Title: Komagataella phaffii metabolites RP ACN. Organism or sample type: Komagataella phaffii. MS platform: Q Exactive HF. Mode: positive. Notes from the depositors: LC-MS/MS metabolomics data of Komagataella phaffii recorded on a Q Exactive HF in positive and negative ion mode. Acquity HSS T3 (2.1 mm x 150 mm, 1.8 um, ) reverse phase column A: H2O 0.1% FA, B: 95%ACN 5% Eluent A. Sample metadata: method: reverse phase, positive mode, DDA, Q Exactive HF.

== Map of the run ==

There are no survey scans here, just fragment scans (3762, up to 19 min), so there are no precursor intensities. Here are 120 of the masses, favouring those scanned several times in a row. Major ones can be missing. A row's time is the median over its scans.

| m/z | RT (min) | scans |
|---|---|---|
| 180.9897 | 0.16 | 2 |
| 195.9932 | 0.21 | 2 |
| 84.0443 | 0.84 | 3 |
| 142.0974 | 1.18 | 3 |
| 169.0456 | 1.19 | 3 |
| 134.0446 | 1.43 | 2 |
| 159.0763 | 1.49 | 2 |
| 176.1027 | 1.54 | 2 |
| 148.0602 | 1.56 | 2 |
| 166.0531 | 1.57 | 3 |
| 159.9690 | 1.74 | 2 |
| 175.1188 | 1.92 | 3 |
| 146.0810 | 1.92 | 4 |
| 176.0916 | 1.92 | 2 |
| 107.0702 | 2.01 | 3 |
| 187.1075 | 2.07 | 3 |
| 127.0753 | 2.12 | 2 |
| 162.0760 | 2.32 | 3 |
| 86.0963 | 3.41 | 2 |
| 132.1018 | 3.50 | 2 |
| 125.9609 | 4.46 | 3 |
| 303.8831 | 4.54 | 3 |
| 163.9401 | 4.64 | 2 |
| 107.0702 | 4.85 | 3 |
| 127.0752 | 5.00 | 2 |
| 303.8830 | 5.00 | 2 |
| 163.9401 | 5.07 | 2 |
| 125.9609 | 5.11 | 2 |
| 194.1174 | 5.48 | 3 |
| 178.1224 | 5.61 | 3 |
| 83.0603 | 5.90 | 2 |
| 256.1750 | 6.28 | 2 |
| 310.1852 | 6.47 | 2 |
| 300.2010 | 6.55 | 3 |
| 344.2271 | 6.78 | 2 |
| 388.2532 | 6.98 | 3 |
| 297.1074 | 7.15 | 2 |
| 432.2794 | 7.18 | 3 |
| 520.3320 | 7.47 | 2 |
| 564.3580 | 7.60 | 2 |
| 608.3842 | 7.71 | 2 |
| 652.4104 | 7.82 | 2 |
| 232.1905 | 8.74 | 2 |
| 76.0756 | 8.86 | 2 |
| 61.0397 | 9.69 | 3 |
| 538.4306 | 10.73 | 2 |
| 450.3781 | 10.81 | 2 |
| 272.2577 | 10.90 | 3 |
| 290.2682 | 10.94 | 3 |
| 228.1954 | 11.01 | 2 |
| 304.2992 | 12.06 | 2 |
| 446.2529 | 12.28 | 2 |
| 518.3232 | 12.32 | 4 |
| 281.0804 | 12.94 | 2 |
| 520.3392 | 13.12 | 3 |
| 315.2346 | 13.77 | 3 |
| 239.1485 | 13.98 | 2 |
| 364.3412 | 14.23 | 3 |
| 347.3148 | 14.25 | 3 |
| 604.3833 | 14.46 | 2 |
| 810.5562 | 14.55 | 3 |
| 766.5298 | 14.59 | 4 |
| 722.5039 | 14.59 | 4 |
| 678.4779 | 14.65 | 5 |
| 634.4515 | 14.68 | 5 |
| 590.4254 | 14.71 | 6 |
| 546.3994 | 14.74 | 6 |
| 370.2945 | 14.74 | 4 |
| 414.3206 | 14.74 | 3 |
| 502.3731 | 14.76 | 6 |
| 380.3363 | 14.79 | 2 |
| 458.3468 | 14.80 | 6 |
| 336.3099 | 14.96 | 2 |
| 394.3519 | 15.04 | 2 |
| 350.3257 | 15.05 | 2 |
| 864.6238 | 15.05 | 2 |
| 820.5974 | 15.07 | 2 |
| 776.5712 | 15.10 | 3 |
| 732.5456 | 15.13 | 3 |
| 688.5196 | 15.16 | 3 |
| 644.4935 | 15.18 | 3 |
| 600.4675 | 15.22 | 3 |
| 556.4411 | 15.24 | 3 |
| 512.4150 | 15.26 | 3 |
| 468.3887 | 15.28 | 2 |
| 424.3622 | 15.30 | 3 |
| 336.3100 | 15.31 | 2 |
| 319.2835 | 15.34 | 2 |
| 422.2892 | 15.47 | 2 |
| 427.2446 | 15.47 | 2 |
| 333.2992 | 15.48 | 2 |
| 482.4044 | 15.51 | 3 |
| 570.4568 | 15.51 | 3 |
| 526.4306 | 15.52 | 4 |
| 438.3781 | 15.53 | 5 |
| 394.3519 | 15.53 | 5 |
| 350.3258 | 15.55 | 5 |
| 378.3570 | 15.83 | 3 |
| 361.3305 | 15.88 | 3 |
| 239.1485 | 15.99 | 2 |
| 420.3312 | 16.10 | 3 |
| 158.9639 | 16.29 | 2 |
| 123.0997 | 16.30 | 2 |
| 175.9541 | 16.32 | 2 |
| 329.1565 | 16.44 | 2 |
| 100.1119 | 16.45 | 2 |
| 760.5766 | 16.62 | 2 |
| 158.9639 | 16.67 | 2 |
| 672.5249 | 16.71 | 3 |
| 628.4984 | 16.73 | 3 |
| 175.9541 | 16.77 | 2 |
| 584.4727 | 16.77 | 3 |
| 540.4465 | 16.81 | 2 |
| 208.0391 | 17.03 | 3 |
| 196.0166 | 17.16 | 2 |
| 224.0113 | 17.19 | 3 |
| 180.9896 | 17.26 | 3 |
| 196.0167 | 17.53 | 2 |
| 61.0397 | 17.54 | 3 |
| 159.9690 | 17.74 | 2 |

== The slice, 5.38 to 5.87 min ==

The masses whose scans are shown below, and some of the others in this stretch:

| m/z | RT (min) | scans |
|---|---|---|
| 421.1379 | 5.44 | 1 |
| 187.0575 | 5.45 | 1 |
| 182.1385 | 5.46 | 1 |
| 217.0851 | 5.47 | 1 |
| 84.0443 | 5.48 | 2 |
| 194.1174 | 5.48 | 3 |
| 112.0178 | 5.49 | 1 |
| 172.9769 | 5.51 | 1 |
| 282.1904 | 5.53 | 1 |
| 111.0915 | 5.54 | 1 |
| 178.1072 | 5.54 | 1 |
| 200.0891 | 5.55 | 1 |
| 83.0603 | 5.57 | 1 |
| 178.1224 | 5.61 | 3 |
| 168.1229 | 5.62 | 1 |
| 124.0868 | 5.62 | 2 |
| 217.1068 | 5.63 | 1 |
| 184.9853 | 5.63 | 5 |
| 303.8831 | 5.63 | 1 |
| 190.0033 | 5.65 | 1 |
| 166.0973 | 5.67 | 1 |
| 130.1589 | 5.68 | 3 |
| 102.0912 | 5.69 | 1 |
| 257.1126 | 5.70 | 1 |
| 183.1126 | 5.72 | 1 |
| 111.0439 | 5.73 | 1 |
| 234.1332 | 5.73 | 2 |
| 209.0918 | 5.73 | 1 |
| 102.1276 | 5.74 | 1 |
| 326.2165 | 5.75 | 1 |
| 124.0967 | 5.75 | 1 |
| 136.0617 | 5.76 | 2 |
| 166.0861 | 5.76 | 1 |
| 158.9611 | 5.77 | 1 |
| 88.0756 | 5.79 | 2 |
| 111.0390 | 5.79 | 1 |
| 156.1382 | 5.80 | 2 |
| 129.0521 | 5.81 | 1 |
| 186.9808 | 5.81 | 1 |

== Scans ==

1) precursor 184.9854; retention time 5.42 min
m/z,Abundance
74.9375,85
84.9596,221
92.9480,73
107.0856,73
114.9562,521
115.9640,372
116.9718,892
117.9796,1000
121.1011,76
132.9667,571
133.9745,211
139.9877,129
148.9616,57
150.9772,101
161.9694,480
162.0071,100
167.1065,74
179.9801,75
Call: Likely inorganic or metal-containing ion.

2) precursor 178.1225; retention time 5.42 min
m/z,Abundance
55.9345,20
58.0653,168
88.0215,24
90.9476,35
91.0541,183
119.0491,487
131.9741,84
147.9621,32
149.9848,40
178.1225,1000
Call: Ion formula C11H16NO+; adduct and structure open.
Assigned peaks:
- 178.1225: C11H16NO+ precursor
- 119.0491: C8H7O+ (C3H9N lost)
- 91.0541: C7H7+ (C4H9NO lost)
- 58.0653: C3H8N+

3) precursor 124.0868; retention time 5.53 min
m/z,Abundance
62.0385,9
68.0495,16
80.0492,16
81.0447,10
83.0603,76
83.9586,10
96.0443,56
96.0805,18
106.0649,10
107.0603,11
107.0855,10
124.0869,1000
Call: Ion formula C6H10N3+; adduct and structure open.
Assigned peaks:
- 124.0869: C6H10N3+ precursor
- 107.0603: C6H7N2+ (NH3 lost)
- 83.0603: C4H7N2+ (C2H3N lost)
- 81.0447: C4H5N2+ (C2H5N lost)
- 80.0492: C5H6N+ (CH4N2 lost)
- 68.0495: C4H6N+ (C2H4N2 lost)

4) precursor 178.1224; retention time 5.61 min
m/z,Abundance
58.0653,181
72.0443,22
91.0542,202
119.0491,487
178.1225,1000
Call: Ion formula C11H16NO+; adduct and structure open. Class: Benzene and substituted derivatives.
Assigned peaks:
- 178.1225: C11H16NO+ precursor
- 119.0491: C8H7O+ (C3H9N lost)
- 91.0542: C7H7+ (C4H9NO lost)
- 72.0443: C3H6NO+
- 58.0653: C3H8N+
Possible structures for C11H16NO [M]+ (probability):
- 0.34 (3-formylphenyl)methyl-trimethylazanium, C[N+](C)(C)Cc1cccc(C=O)c1
- 0.27 (2-formylphenyl)methyl-trimethylazanium, C[N+](C)(C)Cc1ccccc1C=O
- 0.16 trimethyl(phenacyl)azanium, C[N+](C)(C)CC(=O)c1ccccc1
- 0.04 (4-formylphenyl)methyl-trimethylazanium, C[N+](C)(C)Cc1ccc(C=O)cc1
- 0.19 not listed

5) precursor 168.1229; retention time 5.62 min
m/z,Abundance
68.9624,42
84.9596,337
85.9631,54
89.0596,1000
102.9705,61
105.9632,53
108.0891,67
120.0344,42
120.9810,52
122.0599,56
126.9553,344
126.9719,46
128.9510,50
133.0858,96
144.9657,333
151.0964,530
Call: [M+NH4]+ of C6H14O4; a weak lead is Triethylene glycol, OCCOCCOCCO or something close to it. Class: Organooxygen compounds.
Assigned peaks:
- 151.0964: C6H15O4+ (NH3 lost)
- 133.0858: C6H13O3+ (H2O + NH3 lost)
- 89.0596: C4H9O2+
Possible structures for C6H14O4 [M+NH4]+ (probability):
- 0.46 Triethylene glycol, OCCOCCOCCO
- 0.54 not listed

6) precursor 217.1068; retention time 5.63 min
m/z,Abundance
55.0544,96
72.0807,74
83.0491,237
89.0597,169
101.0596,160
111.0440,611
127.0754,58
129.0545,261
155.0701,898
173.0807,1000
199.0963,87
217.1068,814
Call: Ion formula C10H17O5+; adduct and structure open.
Assigned peaks:
- 217.1068: C10H17O5+ precursor
- 199.0963: C10H15O4+ (H2O lost)
- 173.0807: C8H13O4+ (C2H4O lost)
- 155.0701: C8H11O3+ (C2H6O2 lost)
- 129.0545: C6H9O3+ (C4H8O2 lost)
- 127.0754: C7H11O2+ (C3H6O3 lost)
- 111.0440: C6H7O2+
- 101.0596: C5H9O2+
- 89.0597: C4H9O2+
- 83.0491: C5H7O+
- 55.0544: C4H7+

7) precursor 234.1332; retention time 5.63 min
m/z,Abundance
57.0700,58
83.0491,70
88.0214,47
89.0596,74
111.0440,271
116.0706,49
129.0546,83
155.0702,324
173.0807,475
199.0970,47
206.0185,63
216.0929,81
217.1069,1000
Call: Ion formula C10H20NO5+; adduct and structure open.
Assigned peaks:
- 217.1069: C10H17O5+ (NH3 lost)
- 199.0970: C10H15O4+ (H2O + NH3 lost)
- 173.0807: C8H13O4+ (C2H7NO lost)
- 155.0702: C8H11O3+
- 129.0546: C6H9O3+
- 111.0440: C6H7O2+
- 89.0596: C4H9O2+
- 83.0491: C5H7O+
- 57.0700: C4H9+

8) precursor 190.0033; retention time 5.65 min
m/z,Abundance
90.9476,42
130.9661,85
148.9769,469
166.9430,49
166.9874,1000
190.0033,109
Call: Likely inorganic or metal-containing ion.

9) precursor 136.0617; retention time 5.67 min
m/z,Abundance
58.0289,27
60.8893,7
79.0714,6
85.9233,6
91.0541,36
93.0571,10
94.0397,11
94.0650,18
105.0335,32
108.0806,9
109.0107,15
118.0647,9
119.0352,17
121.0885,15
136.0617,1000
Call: Ion formula C5H6N5+; adduct and structure open.

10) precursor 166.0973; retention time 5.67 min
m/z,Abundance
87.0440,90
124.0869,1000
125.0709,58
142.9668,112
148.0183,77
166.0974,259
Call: C8H12N3O+; most likely C8H11N3O as [M+H]+. No structure assigned.
Assigned peaks:
- 166.0974: C8H12N3O+ precursor
- 125.0709: C6H9N2O+ (C2H3N lost)
- 124.0869: C6H10N3+ (C2H2O lost)

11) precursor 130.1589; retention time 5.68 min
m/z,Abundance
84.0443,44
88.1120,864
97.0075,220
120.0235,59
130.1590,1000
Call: Ion formula C8H20N+; adduct and structure open. Class: Organonitrogen compounds.
Assigned peaks:
- 130.1590: C8H20N+ precursor
- 88.1120: C5H14N+ (C3H6 lost)

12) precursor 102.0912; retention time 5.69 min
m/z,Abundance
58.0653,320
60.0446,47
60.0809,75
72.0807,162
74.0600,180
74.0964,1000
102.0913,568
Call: Ion formula C5H12NO+; adduct and structure open.
Assigned peaks:
- 102.0913: C5H12NO+ precursor
- 74.0964: C4H12N+ (CO lost)
- 74.0600: C3H8NO+ (C2H4 lost)
- 72.0807: C4H10N+ (CH2O lost)
- 60.0809: C3H10N+ (C2H2O lost)
- 60.0446: C2H6NO+ (C3H6 lost)
- 58.0653: C3H8N+ (C2H4O lost)

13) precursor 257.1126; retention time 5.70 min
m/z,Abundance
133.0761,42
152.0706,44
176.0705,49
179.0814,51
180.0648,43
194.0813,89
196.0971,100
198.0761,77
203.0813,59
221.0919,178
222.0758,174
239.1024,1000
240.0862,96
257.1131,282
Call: C11H17N2O5+; most likely C11H16N2O5 as [M+H]+. No structure assigned.
Assigned peaks:
- 257.1131: C11H17N2O5+ precursor
- 240.0862: C11H14NO5+ (NH3 lost)
- 239.1024: C11H15N2O4+ (H2O lost)
- 222.0758: C11H12NO4+ (H2O + NH3 lost)
- 221.0919: C11H13N2O3+ (2 H2O lost)
- 203.0813: C11H11N2O2+ (3 H2O lost)
- 198.0761: C9H12NO4+ (C2H5NO lost)
- 196.0971: C10H14NO3+ (CH3NO2 lost)
- 194.0813: C10H12NO3+ (CH5NO2 lost)
- 180.0648: C9H10NO3+ (C2H7NO2 lost)
- 179.0814: C9H11N2O2+ (C2H6O3 lost)
- 176.0705: C10H10NO2+
- 152.0706: C8H10NO2+
- 133.0761: C8H9N2+

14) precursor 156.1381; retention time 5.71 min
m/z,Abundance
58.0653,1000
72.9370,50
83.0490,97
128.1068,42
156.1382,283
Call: Likely Triacetonamine, CC1(C)CC(=O)CC(C)(C)N1 (C9H17NO, [M+H]+). Class: Piperidines.
Assigned peaks:
- 156.1382: C9H18NO+ precursor
- 128.1068: C7H14NO+ (C2H4 lost)
- 83.0490: C5H7O+ (C4H11N lost)
- 58.0653: C3H8N+ (C6H10O lost)
Possible structures for C9H17NO [M+H]+ (probability):
- 0.85 Triacetonamine, CC1(C)CC(=O)CC(C)(C)N1
- 0.15 not listed

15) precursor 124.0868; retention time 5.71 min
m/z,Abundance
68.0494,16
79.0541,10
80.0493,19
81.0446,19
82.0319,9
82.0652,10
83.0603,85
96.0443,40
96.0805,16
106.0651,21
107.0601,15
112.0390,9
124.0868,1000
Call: Ion formula C6H10N3+; adduct and structure open.
Assigned peaks:
- 124.0868: C6H10N3+ precursor
- 107.0601: C6H7N2+ (NH3 lost)
- 83.0603: C4H7N2+ (C2H3N lost)
- 82.0652: C5H8N+ (CH2N2 lost)
- 81.0446: C4H5N2+ (C2H5N lost)
- 80.0493: C5H6N+ (CH4N2 lost)
- 68.0494: C4H6N+ (C2H4N2 lost)

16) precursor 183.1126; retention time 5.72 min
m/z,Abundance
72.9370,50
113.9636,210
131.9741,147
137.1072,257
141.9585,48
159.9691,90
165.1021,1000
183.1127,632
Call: Ion formula C9H15N2O2+; adduct and structure open.
Assigned peaks:
- 183.1127: C9H15N2O2+ precursor
- 165.1021: C9H13N2O+ (H2O lost)
- 137.1072: C8H13N2+ (CH2O2 lost)

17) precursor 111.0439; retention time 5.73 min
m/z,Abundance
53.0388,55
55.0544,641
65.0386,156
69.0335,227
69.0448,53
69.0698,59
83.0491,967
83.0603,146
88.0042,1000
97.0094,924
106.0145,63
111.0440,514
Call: C6H7O2+; most likely C6H6O2 as [M+H]+. No structure assigned.

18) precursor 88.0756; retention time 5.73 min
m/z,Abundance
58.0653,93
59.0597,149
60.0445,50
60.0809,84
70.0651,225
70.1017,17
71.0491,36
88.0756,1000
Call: C4H10NO+; most likely C4H9NO as [M+H]+. No structure assigned.
Assigned peaks:
- 88.0756: C4H10NO+ precursor
- 71.0491: C4H7O+ (NH3 lost)
- 70.0651: C4H8N+ (H2O lost)
- 60.0809: C3H10N+ (CO lost)
- 60.0445: C2H6NO+ (C2H4 lost)
- 58.0653: C3H8N+ (CH2O lost)
Possible structures for C4H9NO [M+H]+ (probability):
- 0.14 Butyramide, CCCC(N)=O
- 0.06 Isobutyramide, CC(C)C(N)=O
- 0.05 Morpholine, C1COCCN1
- 0.04 3-ethylaziridin-2-ol, CCC1NC1O
- 0.71 not listed

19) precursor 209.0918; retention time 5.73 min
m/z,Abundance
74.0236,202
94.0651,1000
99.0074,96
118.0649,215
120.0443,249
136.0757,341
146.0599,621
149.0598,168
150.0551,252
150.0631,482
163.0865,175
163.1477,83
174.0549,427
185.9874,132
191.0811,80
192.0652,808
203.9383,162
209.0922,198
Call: C10H12N2O3, [M+H]+: Kynurenine or an isomer (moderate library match). Nc1ccccc1C(=O)CC(N)C(=O)O. Belongs to Organooxygen compounds.
Assigned peaks:
- 209.0922: C10H13N2O3+ precursor
- 192.0652: C10H10NO3+ (NH3 lost)
- 174.0549: C10H8NO2+ (H2O + NH3 lost)
- 163.0865: C9H11N2O+ (CH2O2 lost)
- 150.0551: C8H8NO2+ (C2H5NO lost)
- 146.0599: C9H8NO+ (CH5NO2 lost)
- 136.0757: C8H10NO+ (C2H3NO2 lost)
- 120.0443: C7H6NO+ (C3H7NO2 lost)
- 118.0649: C8H8N+ (C2H5NO3 lost)
- 99.0074: C4H3O3+
- 94.0651: C6H8N+
- 74.0236: C2H4NO2+

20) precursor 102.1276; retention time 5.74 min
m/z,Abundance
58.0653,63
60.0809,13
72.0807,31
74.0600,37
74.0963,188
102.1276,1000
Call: Ion formula C6H16N+; adduct and structure open. Class: Organonitrogen compounds.
Assigned peaks:
- 102.1276: C6H16N+ precursor
- 74.0963: C4H12N+ (C2H4 lost)
- 72.0807: C4H10N+ (C2H6 lost)
- 60.0809: C3H10N+ (C3H6 lost)
- 58.0653: C3H8N+ (C3H8 lost)

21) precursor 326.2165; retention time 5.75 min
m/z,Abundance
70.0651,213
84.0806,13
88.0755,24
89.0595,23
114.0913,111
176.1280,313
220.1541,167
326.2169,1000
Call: C14H32NO7+; most likely C14H31NO7 as [M+H]+. No structure assigned.
Assigned peaks:
- 326.2169: C14H32NO7+ precursor
- 220.1541: C10H22NO4+
- 176.1280: C8H18NO3+
- 114.0913: C6H12NO+
- 89.0595: C4H9O2+
- 88.0755: C4H10NO+
- 84.0806: C5H10N+
- 70.0651: C4H8N+
Possible structures for C14H31NO7 [M+H]+ (probability):
- 0.41 OCCOCCOCCNCCOCCOCCOCCO
- 0.21 OCCOCCOCCN(CCOCCO)CCOCCO
- 0.12 2-[bis[2-[2-(2-hydroxyethoxy)ethoxy]ethyl]amino]ethanol, OCCOCCOCCN(CCO)CCOCCOCCO
- 0.04 OCCOCCNCCOCCOCCOCCOCCO
- 0.04 OCCOCCOCCOCCN(CCO)CCOCCO
- 0.18 not listed

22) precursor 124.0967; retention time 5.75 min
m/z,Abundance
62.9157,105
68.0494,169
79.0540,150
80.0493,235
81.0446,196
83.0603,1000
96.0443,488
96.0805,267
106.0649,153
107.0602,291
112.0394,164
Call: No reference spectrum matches. No confident formula.

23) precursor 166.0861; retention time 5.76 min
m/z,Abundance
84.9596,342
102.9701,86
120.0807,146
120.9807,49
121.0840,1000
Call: Ion formula C9H12NO2+; adduct and structure open. Much of the strong signal is not assigned to this ion.

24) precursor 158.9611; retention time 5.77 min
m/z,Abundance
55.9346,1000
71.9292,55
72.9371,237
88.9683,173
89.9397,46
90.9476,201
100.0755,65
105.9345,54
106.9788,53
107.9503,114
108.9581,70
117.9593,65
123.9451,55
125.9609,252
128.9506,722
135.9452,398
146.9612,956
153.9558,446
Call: Likely inorganic or metal-containing ion.

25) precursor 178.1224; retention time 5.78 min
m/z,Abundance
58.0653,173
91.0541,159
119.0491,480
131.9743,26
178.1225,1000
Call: Ion formula C11H16NO+; adduct and structure open. Class: Benzene and substituted derivatives.
Assigned peaks:
- 178.1225: C11H16NO+ precursor
- 119.0491: C8H7O+ (C3H9N lost)
- 91.0541: C7H7+ (C4H9NO lost)
- 58.0653: C3H8N+
Possible structures for C11H16NO [M]+ (probability):
- 0.34 (3-formylphenyl)methyl-trimethylazanium, C[N+](C)(C)Cc1cccc(C=O)c1
- 0.27 (2-formylphenyl)methyl-trimethylazanium, C[N+](C)(C)Cc1ccccc1C=O
- 0.16 trimethyl(phenacyl)azanium, C[N+](C)(C)CC(=O)c1ccccc1
- 0.04 (4-formylphenyl)methyl-trimethylazanium, C[N+](C)(C)Cc1ccc(C=O)cc1
- 0.19 not listed

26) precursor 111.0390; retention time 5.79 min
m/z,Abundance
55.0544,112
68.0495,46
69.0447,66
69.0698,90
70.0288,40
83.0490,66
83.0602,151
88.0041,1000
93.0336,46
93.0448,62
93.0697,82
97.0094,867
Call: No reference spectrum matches. No confident formula.

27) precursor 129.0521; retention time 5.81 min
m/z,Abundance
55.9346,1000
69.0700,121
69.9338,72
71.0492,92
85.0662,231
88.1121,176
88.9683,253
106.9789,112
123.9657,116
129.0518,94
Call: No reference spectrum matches. No confident formula.

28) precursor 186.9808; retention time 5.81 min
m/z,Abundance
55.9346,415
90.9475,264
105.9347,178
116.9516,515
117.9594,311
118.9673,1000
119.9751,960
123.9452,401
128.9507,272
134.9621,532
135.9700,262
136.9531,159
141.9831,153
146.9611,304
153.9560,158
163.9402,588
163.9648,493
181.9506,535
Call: Likely inorganic or metal-containing ion.

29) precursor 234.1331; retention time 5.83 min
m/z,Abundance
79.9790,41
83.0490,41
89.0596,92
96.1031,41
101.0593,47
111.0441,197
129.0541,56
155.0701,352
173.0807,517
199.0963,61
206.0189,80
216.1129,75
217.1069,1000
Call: Ion formula C10H20NO5+; adduct and structure open.
Assigned peaks:
- 217.1069: C10H17O5+ (NH3 lost)
- 199.0963: C10H15O4+ (H2O + NH3 lost)
- 173.0807: C8H13O4+ (C2H7NO lost)
- 155.0701: C8H11O3+
- 129.0541: C6H9O3+
- 111.0441: C6H7O2+
- 101.0593: C5H9O2+
- 89.0596: C4H9O2+
- 83.0490: C5H7O+

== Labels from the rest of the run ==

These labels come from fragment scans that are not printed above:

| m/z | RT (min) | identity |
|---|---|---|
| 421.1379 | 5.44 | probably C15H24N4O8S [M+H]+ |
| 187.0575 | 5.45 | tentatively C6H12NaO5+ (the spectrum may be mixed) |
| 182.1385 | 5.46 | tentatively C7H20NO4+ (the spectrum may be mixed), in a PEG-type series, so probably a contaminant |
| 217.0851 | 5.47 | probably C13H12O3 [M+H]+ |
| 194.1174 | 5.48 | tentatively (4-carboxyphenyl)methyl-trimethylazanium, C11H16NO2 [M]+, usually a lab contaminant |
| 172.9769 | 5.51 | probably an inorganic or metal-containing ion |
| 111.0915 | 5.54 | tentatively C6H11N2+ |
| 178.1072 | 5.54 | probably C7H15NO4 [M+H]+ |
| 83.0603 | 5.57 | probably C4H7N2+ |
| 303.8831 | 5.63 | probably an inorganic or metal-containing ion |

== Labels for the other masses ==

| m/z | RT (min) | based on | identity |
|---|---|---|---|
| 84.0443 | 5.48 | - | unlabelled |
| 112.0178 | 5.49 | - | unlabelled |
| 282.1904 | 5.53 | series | likely a PEG-type polymer or detergent, one of a series with steps of C2H4O |
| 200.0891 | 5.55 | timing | probably [M+Na]+ of the molecule that gives 178.1072 (C7H15NO4) |
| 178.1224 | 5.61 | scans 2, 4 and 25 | C11H16NO+ |
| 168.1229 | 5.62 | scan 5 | tentatively Triethylene glycol or an isomer, C6H14O4 [M+NH4]+, usually a lab contaminant |
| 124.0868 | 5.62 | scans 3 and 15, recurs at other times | C6H10N3+ (perhaps background, or a peak's tail) |
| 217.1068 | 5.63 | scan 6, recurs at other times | C10H17O5+ (perhaps background, or a peak's tail) |
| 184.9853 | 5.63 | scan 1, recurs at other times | probably an inorganic or metal-containing ion (perhaps background, or a peak's tail) |
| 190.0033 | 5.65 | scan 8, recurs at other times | probably an inorganic or metal-containing ion (perhaps background, or a peak's tail) |
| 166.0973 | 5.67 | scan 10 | probably C8H11N3O [M+H]+ |
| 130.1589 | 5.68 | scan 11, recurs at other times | C8H20N+ (perhaps background, or a peak's tail) |
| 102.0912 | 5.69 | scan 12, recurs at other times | C5H12NO+ (perhaps background, or a peak's tail) |
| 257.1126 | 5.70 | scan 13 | probably C11H16N2O5 [M+H]+ |
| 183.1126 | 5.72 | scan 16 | C9H15N2O2+ |
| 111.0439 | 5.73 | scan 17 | probably C6H6O2 [M+H]+ |
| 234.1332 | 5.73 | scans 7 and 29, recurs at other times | C10H20NO5+ (perhaps background, or a peak's tail) |
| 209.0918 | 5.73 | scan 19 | tentatively Kynurenine or an isomer, C10H12N2O3 [M+H]+ |
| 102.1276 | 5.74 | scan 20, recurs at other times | C6H16N+ (perhaps background, or a peak's tail) |
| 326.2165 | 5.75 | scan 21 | probably C14H31NO7 [M+H]+, in a PEG-type series, so probably a contaminant |
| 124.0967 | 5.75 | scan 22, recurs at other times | unlabelled (perhaps background, or a peak's tail) |
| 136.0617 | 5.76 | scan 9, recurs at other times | probably C5H6N5+ (perhaps background, or a peak's tail) |
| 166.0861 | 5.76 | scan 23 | probably C9H12NO2+ (the spectrum may be mixed) |
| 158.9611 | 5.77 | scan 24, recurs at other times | probably an inorganic or metal-containing ion (perhaps background, or a peak's tail) |
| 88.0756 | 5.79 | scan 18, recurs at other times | probably C4H9NO [M+H]+ (perhaps background, or a peak's tail) |
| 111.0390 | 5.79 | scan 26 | unlabelled |
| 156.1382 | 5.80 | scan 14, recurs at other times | likely Triacetonamine, C9H17NO [M+H]+, usually a lab contaminant (perhaps background, or a peak's tail) |
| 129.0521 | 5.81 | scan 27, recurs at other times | unlabelled (perhaps background, or a peak's tail) |
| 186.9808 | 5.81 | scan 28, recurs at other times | probably an inorganic or metal-containing ion (perhaps background, or a peak's tail) |

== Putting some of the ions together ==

- At 5.54 min, 2 masses probably come from one molecule, C7H15NO4: 178.1072 [M+H]+ and 200.0891 [M+Na]+.